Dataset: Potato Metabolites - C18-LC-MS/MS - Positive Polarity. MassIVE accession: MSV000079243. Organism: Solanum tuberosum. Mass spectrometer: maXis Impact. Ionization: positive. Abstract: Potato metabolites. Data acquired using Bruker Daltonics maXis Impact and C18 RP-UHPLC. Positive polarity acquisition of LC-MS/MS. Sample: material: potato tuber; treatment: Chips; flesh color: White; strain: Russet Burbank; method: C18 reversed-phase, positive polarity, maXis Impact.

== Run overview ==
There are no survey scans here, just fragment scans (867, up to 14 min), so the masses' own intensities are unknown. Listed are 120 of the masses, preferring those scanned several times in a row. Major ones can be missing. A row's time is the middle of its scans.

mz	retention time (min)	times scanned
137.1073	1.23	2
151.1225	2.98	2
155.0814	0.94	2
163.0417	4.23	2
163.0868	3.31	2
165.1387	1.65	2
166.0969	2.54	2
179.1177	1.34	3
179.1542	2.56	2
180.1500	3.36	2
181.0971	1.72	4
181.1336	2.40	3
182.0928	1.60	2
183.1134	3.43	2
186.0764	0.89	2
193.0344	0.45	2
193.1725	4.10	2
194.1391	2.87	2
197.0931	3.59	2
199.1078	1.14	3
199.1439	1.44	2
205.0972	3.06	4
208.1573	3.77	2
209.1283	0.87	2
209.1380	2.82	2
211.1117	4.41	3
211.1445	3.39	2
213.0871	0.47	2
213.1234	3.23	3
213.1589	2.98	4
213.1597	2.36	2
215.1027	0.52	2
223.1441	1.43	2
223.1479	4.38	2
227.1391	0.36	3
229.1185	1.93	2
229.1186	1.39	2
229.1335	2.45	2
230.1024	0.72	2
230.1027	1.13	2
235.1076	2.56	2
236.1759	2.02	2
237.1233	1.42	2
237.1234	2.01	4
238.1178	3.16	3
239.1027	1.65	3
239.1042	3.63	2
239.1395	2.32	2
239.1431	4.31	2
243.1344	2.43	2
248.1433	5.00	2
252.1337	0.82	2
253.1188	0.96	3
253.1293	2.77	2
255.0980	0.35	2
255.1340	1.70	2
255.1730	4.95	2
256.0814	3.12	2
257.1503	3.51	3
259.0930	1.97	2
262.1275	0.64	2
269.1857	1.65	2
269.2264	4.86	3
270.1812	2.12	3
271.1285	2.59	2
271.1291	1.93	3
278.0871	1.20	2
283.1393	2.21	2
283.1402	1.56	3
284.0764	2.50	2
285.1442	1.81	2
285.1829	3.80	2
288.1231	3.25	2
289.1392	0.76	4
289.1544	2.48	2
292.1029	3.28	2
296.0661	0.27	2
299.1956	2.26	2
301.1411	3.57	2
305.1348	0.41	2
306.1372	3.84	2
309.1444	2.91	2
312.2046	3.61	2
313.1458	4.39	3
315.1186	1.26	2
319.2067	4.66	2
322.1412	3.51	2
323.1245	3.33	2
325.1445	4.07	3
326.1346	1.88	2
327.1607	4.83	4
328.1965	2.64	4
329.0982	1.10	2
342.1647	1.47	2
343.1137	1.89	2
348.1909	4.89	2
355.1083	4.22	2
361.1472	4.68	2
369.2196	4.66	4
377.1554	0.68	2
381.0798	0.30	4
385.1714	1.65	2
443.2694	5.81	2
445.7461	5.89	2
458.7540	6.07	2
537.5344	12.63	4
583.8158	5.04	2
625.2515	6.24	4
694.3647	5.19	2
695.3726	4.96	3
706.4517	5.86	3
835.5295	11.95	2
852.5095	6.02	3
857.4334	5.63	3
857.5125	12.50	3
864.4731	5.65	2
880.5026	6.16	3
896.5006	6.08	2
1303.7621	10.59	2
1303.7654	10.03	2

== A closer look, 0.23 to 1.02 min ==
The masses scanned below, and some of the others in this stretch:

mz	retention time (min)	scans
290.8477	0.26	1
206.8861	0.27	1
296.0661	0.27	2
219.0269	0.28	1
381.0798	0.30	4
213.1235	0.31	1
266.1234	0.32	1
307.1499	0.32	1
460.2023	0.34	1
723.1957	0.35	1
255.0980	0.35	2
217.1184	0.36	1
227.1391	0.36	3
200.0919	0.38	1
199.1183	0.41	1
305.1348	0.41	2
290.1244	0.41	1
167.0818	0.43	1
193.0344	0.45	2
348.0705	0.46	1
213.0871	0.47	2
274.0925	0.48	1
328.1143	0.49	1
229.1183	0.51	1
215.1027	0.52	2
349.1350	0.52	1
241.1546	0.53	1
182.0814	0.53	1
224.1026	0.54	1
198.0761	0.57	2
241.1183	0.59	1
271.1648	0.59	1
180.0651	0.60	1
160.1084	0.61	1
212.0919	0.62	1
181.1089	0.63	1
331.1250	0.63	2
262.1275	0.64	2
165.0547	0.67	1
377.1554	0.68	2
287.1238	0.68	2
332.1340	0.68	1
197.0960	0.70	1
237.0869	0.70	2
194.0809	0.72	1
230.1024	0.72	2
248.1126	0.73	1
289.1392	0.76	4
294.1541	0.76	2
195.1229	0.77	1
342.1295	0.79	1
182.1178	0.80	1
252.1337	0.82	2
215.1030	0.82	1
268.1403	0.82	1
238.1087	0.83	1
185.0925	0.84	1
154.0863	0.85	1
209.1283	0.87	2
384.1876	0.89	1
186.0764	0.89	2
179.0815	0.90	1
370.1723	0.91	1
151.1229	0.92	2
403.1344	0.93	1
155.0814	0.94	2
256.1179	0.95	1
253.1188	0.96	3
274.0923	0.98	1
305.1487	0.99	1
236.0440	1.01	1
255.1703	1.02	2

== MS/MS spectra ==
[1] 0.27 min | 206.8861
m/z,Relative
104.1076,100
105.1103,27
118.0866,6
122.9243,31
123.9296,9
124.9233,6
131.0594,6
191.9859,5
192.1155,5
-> Unknown.

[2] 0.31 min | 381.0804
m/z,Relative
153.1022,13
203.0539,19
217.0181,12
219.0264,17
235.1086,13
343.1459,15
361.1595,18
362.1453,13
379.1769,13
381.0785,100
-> Reads as inorganic or metal-containing ion. This scan alone may not settle the call.

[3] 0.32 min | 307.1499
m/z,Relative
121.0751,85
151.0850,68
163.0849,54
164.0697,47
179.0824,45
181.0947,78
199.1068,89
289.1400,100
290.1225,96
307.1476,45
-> Ion formula probably C12H23N2O7+. Another ion of the same compound would help confirm this.
Peak assignments:
- 121.0751 = C7H9N2+
- 164.0697 = C9H10NO2+
- 179.0824 = C9H11N2O2+
- 199.1068 = C9H15N2O3+
- 289.1400 = C12H21N2O6+
- 290.1225 = C12H20NO7+
- 307.1476 = precursor

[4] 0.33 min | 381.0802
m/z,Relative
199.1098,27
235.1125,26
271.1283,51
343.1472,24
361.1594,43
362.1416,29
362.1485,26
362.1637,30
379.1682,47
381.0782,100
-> Reads as inorganic or metal-containing ion. This scan alone may not settle the call.

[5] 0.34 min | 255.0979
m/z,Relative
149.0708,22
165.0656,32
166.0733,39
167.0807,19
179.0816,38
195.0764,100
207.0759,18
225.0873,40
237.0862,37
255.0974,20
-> Composition C11H15N2O5+; not identified further.
Peak assignments:
- 149.0708 = C8H9N2O+
- 165.0656 = C8H9N2O2+
- 166.0733 = C8H10N2O2+•
- 167.0807 = C8H11N2O2+
- 179.0816 = C9H11N2O2+
- 195.0764 = C9H11N2O3+
- 207.0759 = C10H11N2O3+
- 225.0873 = C10H13N2O4+
- 237.0862 = C11H13N2O4+
- 255.0974 = precursor

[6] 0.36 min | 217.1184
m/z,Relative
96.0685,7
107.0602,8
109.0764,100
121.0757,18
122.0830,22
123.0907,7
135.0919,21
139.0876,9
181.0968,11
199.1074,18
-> C9H17N2O4+; most likely C9H16N2O4 as [M+H]+. No structure assigned.
Peak assignments:
- 107.0602 = C6H7N2+
- 109.0764 = C6H9N2+
- 121.0757 = C7H9N2+
- 122.0830 = C7H10N2+•
- 123.0907 = C7H11N2+
- 139.0876 = C7H11N2O+
- 181.0968 = C9H13N2O2+
- 199.1074 = C9H15N2O3+

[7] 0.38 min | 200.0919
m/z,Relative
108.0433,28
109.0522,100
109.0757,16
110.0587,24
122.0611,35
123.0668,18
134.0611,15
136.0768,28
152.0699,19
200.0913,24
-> Composition C9H14NO4+; not identified further.
Peak assignments:
- 108.0433 = C6H6NO+
- 109.0522 = C6H7NO+•
- 122.0611 = C7H8NO+
- 123.0668 = C7H9NO+•
- 134.0611 = C8H8NO+
- 136.0768 = C8H10NO+
- 152.0699 = C8H10NO2+
- 200.0913 = precursor

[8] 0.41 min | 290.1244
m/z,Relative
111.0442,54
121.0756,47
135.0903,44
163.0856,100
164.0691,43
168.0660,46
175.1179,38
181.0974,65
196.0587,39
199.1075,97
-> By mass alone: 121.0756 C7H9N2+. Tentative formulas, best first: C13H16N5O3+, score 0.44.

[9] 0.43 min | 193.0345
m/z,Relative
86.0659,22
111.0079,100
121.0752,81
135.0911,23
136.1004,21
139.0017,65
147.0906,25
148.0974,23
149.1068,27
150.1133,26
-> C6H9O7+; most likely C6H8O7 as [M+H]+. No structure assigned. Some main peaks are unassigned, so the spectrum may be mixed.

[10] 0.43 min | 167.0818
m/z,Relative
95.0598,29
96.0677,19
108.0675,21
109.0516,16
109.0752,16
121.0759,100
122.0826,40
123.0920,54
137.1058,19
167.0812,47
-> Composition C8H11N2O2+; not identified further.
Peak assignments:
- 95.0598 = C5H7N2+
- 108.0675 = C6H8N2+•
- 109.0516 = C6H7NO+•
- 109.0752 = C6H9N2+
- 121.0759 = C7H9N2+
- 122.0826 = C7H10N2+•
- 123.0920 = C7H11N2+
- 167.0812 = precursor

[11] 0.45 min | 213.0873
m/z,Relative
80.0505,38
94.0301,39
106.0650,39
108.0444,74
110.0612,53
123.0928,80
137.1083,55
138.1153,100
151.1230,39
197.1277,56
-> C9H13N2O4+; most likely C9H12N2O4 as [M+H]+. No structure assigned.
Peak assignments:
- 80.0505 = C5H6N+
- 106.0650 = C7H8N+
- 108.0444 = C6H6NO+
- 123.0928 = C7H11N2+

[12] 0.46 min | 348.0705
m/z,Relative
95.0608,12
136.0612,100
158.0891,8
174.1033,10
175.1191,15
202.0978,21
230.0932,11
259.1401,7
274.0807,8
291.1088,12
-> [M+H]+ of C10H14N5O7P: adenosine 5'-monophosphate, Nc1ncnc2c1ncn2C1OC(COP(=O)(O)O)C(O)C1O, or an isomer much like it.
Peak assignments:
- 174.1033 = C10H12N3+
Structure candidates for C10H14N5O7P [M+H]+, most likely first:
- adenosine 5'-monophosphate, Nc1ncnc2c1ncn2C1OC(COP(=O)(O)O)C(O)C1O: 45%
- 3'-AMP, Nc1ncnc2c1ncn2C1OC(CO)C(OP(=O)(O)O)C1O: 11%
- 2'-Adenylic acid, Nc1ncnc2c1ncn2C1OC(CO)C(O)C1OP(=O)(O)O: 10%
- Nc1ncnc2c1ncn2C1(O)OCC(OCP(=O)(O)O)C1O: 6%
- 7-(5-O-phosphono-ribofuranosyl)-7H-purin-2-amine, N=c1nc2ncn(C3OC(COP(=O)(O)O)C(O)C3O)c2c[nH]1: 5%
- other: 23%

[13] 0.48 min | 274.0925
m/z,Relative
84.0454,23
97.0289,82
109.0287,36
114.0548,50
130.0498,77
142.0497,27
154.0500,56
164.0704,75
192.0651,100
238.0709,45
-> C11H16NO7+; most likely C11H15NO7 as [M+H]+. No structure assigned. Likely class: Carboxylic acids and derivatives.
Peak assignments:
- 84.0454 = C4H6NO+
- 97.0289 = C5H5O2+
- 109.0287 = C6H5O2+
- 114.0548 = C5H8NO2+
- 130.0498 = C5H8NO3+
- 142.0497 = C6H8NO3+
- 154.0500 = C7H8NO3+
- 164.0704 = C9H10NO2+
- 192.0651 = C10H10NO3+
- 238.0709 = C11H12NO5+
Structure candidates for C11H17NO8 [M+H-H2O]+, most likely first:
- O=C(O)C1CCC(=O)N1CC1(O)OCC(O)C(O)C1O: 8%
- N-Fructosyl pyroglutamate, O=C(O)C1CCC(=O)N1CC1(O)OC(CO)C(O)C1O: 7%
- other: 85%

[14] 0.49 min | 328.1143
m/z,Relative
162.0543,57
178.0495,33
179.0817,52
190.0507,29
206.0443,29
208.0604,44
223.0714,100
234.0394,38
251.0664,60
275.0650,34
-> C13H18N3O7+; most likely C13H17N3O7 as [M+H]+. No structure assigned.
Peak assignments:
- 162.0543 = C9H8NO2+
- 178.0495 = C9H8NO3+
- 179.0817 = C9H11N2O2+
- 190.0507 = C10H8NO3+
- 206.0443 = C10H8NO4+
- 208.0604 = C10H10NO4+
- 223.0714 = C10H11N2O4+
- 234.0394 = C11H8NO5+
- 251.0664 = C11H11N2O5+
- 275.0650 = C13H11N2O5+

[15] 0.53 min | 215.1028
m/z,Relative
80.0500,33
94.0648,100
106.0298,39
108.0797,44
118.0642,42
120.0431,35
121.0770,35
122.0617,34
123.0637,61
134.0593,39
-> Ion formula probably C9H15N2O4+.
Peak assignments:
- 80.0500 = C5H6N+
- 94.0648 = C6H8N+
- 106.0298 = C6H4NO+
- 108.0797 = C7H10N+
- 118.0642 = C8H8N+
- 120.0431 = C7H6NO+
- 121.0770 = C7H9N2+
- 134.0593 = C8H8NO+

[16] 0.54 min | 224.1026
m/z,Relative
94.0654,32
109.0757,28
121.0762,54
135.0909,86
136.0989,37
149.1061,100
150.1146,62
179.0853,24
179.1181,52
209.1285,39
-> C10H14N3O3+; most likely C10H13N3O3 as [M+H]+. No structure assigned.
Peak assignments:
- 94.0654 = C6H8N+
- 109.0757 = C6H9N2+
- 121.0762 = C7H9N2+
- 136.0989 = C8H12N2+•
- 149.1061 = C9H13N2+
- 150.1146 = C9H14N2+•

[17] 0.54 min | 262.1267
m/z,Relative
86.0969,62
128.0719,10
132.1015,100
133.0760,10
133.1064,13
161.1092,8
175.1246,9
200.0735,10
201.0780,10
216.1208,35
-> Ion formula probably C11H20NO6+. This scan alone may not settle the call.
Peak assignments:
- 86.0969 = C5H12N+
- 132.1015 = C6H14NO2+

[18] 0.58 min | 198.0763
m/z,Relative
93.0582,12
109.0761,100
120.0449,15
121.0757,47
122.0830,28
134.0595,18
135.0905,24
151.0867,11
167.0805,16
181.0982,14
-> Composition C9H12NO4+; not identified further. This scan alone may not settle the call. Some main peaks are unassigned, so the spectrum may be mixed.

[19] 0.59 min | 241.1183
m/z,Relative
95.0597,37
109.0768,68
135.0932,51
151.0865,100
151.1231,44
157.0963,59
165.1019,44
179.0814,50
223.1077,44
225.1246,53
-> Ion formula probably C11H17N2O4+.
Peak assignments:
- 95.0597 = C5H7N2+
- 109.0768 = C6H9N2+
- 151.0865 = C8H11N2O+
- 151.1231 = C9H15N2+
- 157.0963 = C7H13N2O2+
- 165.1019 = C9H13N2O+
- 179.0814 = C9H11N2O2+
- 223.1077 = C11H15N2O3+

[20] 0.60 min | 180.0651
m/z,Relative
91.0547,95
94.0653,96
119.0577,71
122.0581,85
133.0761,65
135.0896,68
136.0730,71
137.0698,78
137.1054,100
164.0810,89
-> C9H10NO3+; most likely C9H9NO3 as [M+H]+. No structure assigned. Some main peaks are unassigned, so the spectrum may be mixed.

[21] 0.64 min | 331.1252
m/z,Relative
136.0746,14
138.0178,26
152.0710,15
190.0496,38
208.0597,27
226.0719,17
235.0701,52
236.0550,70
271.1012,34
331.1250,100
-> C12H19N4O7+; most likely C12H18N4O7 as [M+H]+. No structure assigned.
Peak assignments:
- 138.0178 = C6H4NO3+
- 152.0710 = C8H10NO2+
- 190.0496 = C10H8NO3+
- 208.0597 = C10H10NO4+
- 226.0719 = C10H12NO5+
- 235.0701 = C11H11N2O4+
- 236.0550 = C11H10NO5+
- 331.1250 = precursor

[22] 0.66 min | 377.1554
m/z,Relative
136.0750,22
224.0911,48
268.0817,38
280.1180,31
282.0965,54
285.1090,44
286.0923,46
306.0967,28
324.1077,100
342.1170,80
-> C15H25N2O9+; most likely C15H24N2O9 as [M+H]+. No structure assigned.
Peak assignments:
- 136.0750 = C8H10NO+
- 224.0911 = C11H14NO4+
- 268.0817 = C12H14NO6+
- 280.1180 = C14H18NO5+
- 282.0965 = C13H16NO6+
- 285.1090 = C12H17N2O6+
- 286.0923 = C12H16NO7+
- 306.0967 = C15H16NO6+
- 324.1077 = C15H18NO7+
- 342.1170 = C15H20NO8+

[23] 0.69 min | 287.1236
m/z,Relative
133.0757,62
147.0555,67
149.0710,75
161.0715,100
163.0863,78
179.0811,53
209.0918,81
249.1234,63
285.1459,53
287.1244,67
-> Composition C12H19N2O6+; not identified further.
Peak assignments:
- 133.0757 = C8H9N2+
- 147.0555 = C8H7N2O+
- 149.0710 = C8H9N2O+
- 161.0715 = C9H9N2O+
- 163.0863 = C9H11N2O+
- 179.0811 = C9H11N2O2+
- 209.0918 = C10H13N2O3+
- 287.1244 = precursor

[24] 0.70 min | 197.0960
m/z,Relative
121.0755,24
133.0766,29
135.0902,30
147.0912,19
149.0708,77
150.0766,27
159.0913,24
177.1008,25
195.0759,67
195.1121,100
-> By mass alone: 121.0755 C7H9N2+.

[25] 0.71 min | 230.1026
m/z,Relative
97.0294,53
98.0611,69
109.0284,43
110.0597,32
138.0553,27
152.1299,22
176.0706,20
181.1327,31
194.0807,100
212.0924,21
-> Ion formula probably C10H16NO5+.
Peak assignments:
- 97.0294 = C5H5O2+
- 98.0611 = C5H8NO+
- 109.0284 = C6H5O2+
- 110.0597 = C6H8NO+
- 138.0553 = C7H8NO2+
- 176.0706 = C10H10NO2+
- 194.0807 = C10H12NO3+
- 212.0924 = C10H14NO4+
Structure candidates for C10H17NO6 [M+H-H2O]+, most likely first:
- 1-[(2,3,4,5-tetrahydroxyoxan-2-yl)methyl]pyrrolidin-2-one, O=C1CCCN1CC1(O)OCC(O)C(O)C1O: 10%
- other: 90%

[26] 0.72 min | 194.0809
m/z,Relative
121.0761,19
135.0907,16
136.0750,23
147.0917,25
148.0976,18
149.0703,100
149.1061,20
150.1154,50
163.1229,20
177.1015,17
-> Ion formula probably C10H12NO3+. Some main peaks are unassigned, so the spectrum may be mixed.

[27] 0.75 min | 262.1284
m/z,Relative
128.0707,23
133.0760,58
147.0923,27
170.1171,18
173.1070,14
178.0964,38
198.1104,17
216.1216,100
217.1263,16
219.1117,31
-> Composition C11H20NO6+; not identified further. This scan alone may not settle the call.

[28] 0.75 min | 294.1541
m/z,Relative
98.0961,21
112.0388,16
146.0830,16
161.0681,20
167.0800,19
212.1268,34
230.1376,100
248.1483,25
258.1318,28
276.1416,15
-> Ion formula probably C12H24NO7+.
Peak assignments:
- 98.0961 = C6H12N+
- 112.0388 = C5H6NO2+
- 212.1268 = C11H18NO3+
- 230.1376 = C11H20NO4+
- 248.1483 = C11H22NO5+
- 258.1318 = C12H20NO5+

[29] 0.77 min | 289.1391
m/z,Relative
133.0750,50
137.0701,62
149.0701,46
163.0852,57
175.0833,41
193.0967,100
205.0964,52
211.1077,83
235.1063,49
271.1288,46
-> Tentatively 1-[5-(3,4-dihydroxybutyl)pyrazin-2-yl]butane-1,2,3,4-tetrol, OCC(O)CCc1cnc(C(O)C(O)C(O)CO)cn1 or a related isomer (C12H20N2O6, [M+H]+).
Peak assignments:
- 133.0750 = C8H9N2+
- 137.0701 = C7H9N2O+
- 149.0701 = C8H9N2O+
- 193.0967 = C10H13N2O2+
- 205.0964 = C11H13N2O2+
- 211.1077 = C10H15N2O3+
- 235.1063 = C12H15N2O3+
- 271.1288 = C12H19N2O5+

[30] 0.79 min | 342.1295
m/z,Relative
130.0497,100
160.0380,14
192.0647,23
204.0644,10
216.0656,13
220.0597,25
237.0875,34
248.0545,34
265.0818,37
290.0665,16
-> C14H20N3O7+; most likely C14H16N2O7 as [M+NH4]+. No structure assigned.
Peak assignments:
- 130.0497 = C5H8NO3+
- 160.0380 = C9H6NO2+
- 192.0647 = C10H10NO3+
- 204.0644 = C11H10NO3+
- 216.0656 = C12H10NO3+
- 220.0597 = C11H10NO4+
- 237.0875 = C11H13N2O4+
- 248.0545 = C12H10NO5+
- 265.0818 = C12H13N2O5+

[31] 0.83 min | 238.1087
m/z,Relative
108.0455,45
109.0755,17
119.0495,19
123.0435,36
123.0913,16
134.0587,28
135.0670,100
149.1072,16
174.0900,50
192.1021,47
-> Ion formula probably C12H16NO4+.
Peak assignments:
- 108.0455 = C6H6NO+
- 119.0495 = C8H7O+
- 123.0435 = C7H7O2+
- 134.0587 = C8H8NO+
- 135.0670 = C8H9NO+•
- 174.0900 = C11H12NO+
- 192.1021 = C11H14NO2+

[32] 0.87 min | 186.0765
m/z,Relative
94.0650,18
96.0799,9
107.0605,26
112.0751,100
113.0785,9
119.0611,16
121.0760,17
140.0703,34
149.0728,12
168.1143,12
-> C8H12NO4+; most likely C8H11NO4 as [M+H]+. No structure assigned.
Peak assignments:
- 94.0650 = C6H8N+
- 96.0799 = C6H10N+
- 112.0751 = C6H10NO+
- 140.0703 = C7H10NO2+

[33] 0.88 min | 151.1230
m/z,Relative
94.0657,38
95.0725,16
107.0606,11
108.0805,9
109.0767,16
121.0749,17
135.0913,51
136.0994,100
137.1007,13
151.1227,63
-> Composition C9H15N2+; not identified further.
Peak assignments:
- 94.0657 = C6H8N+
- 107.0606 = C6H7N2+
- 108.0805 = C7H10N+
- 109.0767 = C6H9N2+
- 121.0749 = C7H9N2+
- 136.0994 = C8H12N2+•
- 151.1227 = precursor

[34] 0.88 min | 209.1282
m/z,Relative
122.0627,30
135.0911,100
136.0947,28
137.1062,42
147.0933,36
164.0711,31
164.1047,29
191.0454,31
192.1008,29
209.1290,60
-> Ion formula probably C11H17N2O2+.

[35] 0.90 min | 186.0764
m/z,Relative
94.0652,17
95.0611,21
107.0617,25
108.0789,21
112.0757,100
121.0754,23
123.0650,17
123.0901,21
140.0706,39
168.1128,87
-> C8H12NO4+; most likely C8H11NO4 as [M+H]+. No structure assigned. Some main peaks are unassigned, so the spectrum may be mixed.

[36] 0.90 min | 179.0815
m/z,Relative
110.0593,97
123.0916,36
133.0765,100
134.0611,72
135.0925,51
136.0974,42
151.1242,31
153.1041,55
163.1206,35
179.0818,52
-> Composition C9H11N2O2+; not identified further.

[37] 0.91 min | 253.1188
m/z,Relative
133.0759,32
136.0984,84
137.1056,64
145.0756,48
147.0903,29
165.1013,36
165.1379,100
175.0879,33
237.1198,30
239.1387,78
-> Ion formula probably C12H17N2O4+.
Peak assignments:
- 133.0759 = C8H9N2+
- 136.0984 = C8H12N2+•
- 145.0756 = C9H9N2+
- 165.1013 = C9H13N2O+
- 165.1379 = C10H17N2+

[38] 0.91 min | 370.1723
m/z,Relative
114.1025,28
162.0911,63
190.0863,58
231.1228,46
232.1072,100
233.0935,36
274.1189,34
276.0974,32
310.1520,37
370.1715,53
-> Precursor loses C2H4O2 to 310.1520.

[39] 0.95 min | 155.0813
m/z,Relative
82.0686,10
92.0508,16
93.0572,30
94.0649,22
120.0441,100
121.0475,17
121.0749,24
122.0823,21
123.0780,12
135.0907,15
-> Composition C7H11N2O2+; not identified further. This scan alone may not settle the call.
Peak assignments:
- 93.0572 = C6H7N+•
- 94.0649 = C6H8N+
- 120.0441 = C7H6NO+

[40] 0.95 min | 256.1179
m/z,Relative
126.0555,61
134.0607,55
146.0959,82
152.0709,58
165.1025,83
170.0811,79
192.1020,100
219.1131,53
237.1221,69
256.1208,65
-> Precursor loses CH2O2 + H2O to 192.1020. By mass alone: 146.0959 C10H12N+, 126.0555 C6H8NO2+.

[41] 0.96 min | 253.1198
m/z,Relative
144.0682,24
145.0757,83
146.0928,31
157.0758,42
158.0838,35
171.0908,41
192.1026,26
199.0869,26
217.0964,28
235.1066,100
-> Likely calcium adduct ion: CaC6H21N4O4+.

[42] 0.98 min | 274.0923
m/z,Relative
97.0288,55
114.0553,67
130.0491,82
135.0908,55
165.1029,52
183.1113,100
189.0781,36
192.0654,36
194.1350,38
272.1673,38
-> Ion formula probably C11H16NO7+. This scan alone may not settle the call.

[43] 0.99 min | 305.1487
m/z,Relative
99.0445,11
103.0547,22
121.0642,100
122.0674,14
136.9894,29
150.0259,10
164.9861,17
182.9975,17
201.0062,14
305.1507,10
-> C16H21N2O4+; most likely C16H20N2O4 as [M+H]+. No structure assigned. This scan alone may not settle the call.
Peak assignments:
- 99.0445 = C5H7O2+
- 103.0547 = C8H7+
- 121.0642 = C8H9O+
- 305.1507 = precursor

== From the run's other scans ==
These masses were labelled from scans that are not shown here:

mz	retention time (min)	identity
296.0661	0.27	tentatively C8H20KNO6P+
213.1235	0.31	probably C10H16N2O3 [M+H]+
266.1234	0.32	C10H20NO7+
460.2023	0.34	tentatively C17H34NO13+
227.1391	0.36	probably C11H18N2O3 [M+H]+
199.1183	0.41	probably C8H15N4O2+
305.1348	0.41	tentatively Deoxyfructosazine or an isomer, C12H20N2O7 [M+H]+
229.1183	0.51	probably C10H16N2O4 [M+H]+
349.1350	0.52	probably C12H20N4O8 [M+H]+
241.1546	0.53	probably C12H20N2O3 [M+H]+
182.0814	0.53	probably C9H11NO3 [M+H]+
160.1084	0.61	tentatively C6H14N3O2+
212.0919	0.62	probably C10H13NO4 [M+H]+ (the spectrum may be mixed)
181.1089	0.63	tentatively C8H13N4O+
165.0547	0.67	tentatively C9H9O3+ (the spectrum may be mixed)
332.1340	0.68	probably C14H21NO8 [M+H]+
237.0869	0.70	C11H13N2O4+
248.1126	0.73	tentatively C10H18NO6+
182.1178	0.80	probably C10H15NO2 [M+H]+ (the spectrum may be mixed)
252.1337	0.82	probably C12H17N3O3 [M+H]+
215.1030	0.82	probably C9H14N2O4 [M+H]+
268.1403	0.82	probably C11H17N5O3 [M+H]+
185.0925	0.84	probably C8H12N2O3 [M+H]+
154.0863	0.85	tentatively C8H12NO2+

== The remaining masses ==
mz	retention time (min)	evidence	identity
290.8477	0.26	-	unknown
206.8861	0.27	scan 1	unknown
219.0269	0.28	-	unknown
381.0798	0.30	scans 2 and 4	probably an inorganic or metal-containing ion
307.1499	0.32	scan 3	tentatively C12H23N2O7+
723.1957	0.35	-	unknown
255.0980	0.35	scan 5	C11H15N2O5+
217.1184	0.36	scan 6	probably C9H16N2O4 [M+H]+
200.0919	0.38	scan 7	C9H14NO4+
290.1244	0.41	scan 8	unknown
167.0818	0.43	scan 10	C8H11N2O2+
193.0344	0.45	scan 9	probably C6H8O7 [M+H]+ (the spectrum may be mixed)
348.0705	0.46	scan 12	adenosine 5'-monophosphate or an isomer, C10H14N5O7P [M+H]+
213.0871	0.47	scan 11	probably C9H12N2O4 [M+H]+
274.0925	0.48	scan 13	probably C11H15NO7 [M+H]+
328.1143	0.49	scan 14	probably C13H17N3O7 [M+H]+
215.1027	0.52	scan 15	tentatively C9H15N2O4+
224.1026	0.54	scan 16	probably C10H13N3O3 [M+H]+
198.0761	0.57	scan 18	probably C9H12NO4+ (the spectrum may be mixed)
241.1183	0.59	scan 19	tentatively C11H17N2O4+
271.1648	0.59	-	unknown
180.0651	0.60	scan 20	probably C9H9NO3 [M+H]+ (the spectrum may be mixed)
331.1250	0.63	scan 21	probably C12H18N4O7 [M+H]+
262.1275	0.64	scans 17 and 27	tentatively C11H20NO6+
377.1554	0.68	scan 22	probably C15H24N2O9 [M+H]+
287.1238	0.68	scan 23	C12H19N2O6+
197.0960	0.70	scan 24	unknown
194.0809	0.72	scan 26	tentatively C10H12NO3+ (the spectrum may be mixed)
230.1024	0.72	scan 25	tentatively C10H16NO5+
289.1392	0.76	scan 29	tentatively 1-[5-(3,4-dihydroxybutyl)pyrazin-2-yl]butane-1,2,3,4-tetrol or an isomer, C12H20N2O6 [M+H]+
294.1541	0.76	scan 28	tentatively C12H24NO7+
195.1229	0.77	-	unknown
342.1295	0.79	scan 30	probably C14H16N2O7 [M+NH4]+
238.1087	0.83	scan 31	tentatively C12H16NO4+
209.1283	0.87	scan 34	tentatively C11H17N2O2+
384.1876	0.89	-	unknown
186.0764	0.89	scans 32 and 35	probably C8H11NO4 [M+H]+
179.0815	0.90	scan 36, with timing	probably [M+H-2H2O]+ of the molecule that gives 215.1030 (C9H14N2O4)
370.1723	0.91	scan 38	unknown
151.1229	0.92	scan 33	C9H15N2+
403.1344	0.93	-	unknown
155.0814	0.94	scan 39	probably C7H11N2O2+
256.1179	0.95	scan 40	unknown
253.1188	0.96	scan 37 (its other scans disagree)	tentatively C12H17N2O4+
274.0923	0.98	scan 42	tentatively C11H16NO7+
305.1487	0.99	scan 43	probably C16H20N2O4 [M+H]+
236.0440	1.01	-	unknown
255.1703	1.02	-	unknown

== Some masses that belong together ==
- At 0.82 min, 2 masses probably come from one molecule, C9H14N2O4: 215.1030 [M+H]+ and 179.0815 [M+H-2H2O]+.